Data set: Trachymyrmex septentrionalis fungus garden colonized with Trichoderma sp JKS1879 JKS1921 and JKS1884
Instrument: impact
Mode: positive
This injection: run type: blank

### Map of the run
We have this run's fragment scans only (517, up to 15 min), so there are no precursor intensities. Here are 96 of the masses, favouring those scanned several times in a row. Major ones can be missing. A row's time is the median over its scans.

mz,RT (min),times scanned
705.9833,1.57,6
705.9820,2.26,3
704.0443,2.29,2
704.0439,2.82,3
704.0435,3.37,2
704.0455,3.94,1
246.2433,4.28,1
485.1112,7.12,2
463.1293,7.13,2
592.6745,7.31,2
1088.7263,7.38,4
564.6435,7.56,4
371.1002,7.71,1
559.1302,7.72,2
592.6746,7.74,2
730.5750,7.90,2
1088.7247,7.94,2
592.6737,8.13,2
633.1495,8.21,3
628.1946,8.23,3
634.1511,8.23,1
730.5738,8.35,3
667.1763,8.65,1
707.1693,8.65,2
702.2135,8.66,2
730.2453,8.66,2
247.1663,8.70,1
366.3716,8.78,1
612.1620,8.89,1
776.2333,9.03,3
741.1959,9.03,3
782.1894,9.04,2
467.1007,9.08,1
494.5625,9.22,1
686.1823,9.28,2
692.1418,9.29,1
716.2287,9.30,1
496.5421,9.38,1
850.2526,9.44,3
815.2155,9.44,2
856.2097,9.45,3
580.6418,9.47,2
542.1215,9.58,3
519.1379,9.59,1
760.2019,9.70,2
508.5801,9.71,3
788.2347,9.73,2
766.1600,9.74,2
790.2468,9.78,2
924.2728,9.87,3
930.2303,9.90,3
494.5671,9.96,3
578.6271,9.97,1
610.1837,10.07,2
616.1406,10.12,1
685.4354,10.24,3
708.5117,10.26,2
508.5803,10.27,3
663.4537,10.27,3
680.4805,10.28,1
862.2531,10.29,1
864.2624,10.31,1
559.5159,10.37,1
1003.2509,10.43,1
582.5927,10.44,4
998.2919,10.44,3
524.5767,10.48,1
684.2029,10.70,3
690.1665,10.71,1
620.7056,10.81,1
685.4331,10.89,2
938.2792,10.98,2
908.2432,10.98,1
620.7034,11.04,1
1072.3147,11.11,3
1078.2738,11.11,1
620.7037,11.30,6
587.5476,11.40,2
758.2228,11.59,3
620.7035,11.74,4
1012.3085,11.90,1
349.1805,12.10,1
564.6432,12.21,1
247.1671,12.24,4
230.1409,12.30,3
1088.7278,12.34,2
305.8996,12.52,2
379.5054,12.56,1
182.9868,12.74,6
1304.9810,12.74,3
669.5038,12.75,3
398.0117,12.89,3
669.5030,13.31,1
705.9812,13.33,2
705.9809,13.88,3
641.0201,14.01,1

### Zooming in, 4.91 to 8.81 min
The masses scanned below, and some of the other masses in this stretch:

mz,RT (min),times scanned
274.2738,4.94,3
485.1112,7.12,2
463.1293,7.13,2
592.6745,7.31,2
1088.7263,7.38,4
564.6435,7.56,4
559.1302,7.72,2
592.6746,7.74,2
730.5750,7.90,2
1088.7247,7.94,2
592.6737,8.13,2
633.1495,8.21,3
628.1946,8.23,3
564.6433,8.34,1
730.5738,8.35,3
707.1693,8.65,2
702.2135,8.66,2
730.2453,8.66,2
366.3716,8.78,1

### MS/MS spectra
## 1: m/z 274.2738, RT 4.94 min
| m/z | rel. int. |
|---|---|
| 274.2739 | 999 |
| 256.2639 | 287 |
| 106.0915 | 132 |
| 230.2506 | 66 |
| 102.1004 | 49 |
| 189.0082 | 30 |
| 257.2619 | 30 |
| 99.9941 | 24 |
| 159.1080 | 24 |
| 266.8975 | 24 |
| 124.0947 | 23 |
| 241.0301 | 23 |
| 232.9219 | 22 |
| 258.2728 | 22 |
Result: Ion C16H36NO2+, likely [M+H]+ of C16H35NO2; structure open.
Fragment ions:
- 274.2739 precursor
- 256.2639 C16H34NO+
- 230.2506 C14H32NO+
Chance of each structure:
- Lauryldiethanolamine, CCCCCCCCCCCCN(CCO)CCO as [M+H]+, p=0.05
- Palmitic acid, CCCCCCCCCCCCCCCC(=O)O as [M+NH4]+, p=0.05
- none of these, p=0.90

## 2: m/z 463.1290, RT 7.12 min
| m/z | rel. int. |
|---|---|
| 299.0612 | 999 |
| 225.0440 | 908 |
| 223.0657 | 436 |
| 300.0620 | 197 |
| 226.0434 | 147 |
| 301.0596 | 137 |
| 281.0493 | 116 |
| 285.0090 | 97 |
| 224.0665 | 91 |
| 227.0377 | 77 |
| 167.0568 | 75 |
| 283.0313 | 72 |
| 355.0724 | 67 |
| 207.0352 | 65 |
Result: No confident formula. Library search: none.

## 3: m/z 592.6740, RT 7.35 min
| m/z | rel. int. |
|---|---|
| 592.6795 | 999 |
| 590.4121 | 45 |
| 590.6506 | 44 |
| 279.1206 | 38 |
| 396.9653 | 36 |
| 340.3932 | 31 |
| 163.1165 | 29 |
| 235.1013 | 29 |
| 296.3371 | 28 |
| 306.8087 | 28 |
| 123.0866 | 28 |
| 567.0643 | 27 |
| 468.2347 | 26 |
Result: Ion formula probably C41H86N+. This scan alone may not settle the call.

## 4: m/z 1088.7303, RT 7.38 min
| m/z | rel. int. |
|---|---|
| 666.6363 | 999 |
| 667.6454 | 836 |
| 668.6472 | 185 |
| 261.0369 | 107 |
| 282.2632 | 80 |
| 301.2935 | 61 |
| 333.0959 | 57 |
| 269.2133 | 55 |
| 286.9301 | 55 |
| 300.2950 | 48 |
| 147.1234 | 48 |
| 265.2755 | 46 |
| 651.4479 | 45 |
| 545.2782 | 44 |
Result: Ion formula probably C54H107NO18P+. Likely class: Sphingolipids.
Fragment ions:
- 333.0959 C10H22O10P+
- 269.2133 C16H29O3+
Chance of each structure for C54H106NO18P [M+H]+:
- MIPC t18:0/24:0, CCCCCCCCCCCCCCCCCCCCCCC(O)C(=O)NC(COP(=O)(O)OC1C(O)C(O)C(O)C(O)C1OC1OC(CO)C(O)C(O)C1O)C(O)C(O)CCCCCCCCCCCCCC, p=0.10
- none of these, p=0.90

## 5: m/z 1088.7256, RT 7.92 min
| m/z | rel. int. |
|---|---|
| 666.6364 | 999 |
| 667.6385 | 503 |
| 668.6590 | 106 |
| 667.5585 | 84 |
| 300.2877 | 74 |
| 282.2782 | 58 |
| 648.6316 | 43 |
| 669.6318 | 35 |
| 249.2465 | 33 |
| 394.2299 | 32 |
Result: Ion formula probably C54H107NO18P+. Likely class: Sphingolipids.
Fragment ions:
- 668.6590 C42H86NO4+
- 667.5585 C40H75O7+
- 648.6316 C42H82NO3+

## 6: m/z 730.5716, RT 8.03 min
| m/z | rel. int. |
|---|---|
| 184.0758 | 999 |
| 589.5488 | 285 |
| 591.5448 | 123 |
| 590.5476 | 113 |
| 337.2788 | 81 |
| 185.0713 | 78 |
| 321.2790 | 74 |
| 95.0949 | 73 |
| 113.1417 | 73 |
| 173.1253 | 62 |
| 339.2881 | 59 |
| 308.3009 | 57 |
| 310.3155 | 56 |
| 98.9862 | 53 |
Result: Ion formula probably C41H81NO7P+. Likely class: Glycerophospholipids.
Fragment ions:
- 321.2790 C21H37O2+

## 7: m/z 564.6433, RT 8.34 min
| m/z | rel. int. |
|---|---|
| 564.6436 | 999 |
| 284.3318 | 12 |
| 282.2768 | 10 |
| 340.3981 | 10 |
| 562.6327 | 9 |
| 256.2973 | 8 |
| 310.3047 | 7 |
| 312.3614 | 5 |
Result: Ion formula probably C39H82N+.

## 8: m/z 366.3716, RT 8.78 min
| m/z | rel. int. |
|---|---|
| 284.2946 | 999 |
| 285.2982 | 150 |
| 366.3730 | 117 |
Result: [M+H]+ of C24H47NO; probably N-cyclohexyloctadecanamide, CCCCCCCCCCCCCCCCCC(=O)NC1CCCCC1 or a near isomer. This scan alone may not settle the call.
Fragment ions:
- 366.3730 precursor
- 284.2946 C18H38NO+

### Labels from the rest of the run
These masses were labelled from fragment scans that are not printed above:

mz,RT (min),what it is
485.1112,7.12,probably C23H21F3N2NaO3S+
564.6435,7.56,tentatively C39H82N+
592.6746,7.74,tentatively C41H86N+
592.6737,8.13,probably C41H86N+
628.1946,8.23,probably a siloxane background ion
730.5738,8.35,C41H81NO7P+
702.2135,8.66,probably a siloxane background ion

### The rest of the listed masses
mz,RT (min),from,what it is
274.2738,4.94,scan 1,probably C16H35NO2 [M+H]+
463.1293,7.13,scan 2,not assigned
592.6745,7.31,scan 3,tentatively C41H86N+
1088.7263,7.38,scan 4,tentatively C54H107NO18P+
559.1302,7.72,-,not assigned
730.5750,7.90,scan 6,tentatively C41H81NO7P+
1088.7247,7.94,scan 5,tentatively C54H107NO18P+
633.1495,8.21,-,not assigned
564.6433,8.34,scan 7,tentatively C39H82N+
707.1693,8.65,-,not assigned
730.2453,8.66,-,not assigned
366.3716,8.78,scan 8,"likely N-cyclohexyloctadecanamide or an isomer, C24H47NO [M+H]+, usually a lab contaminant"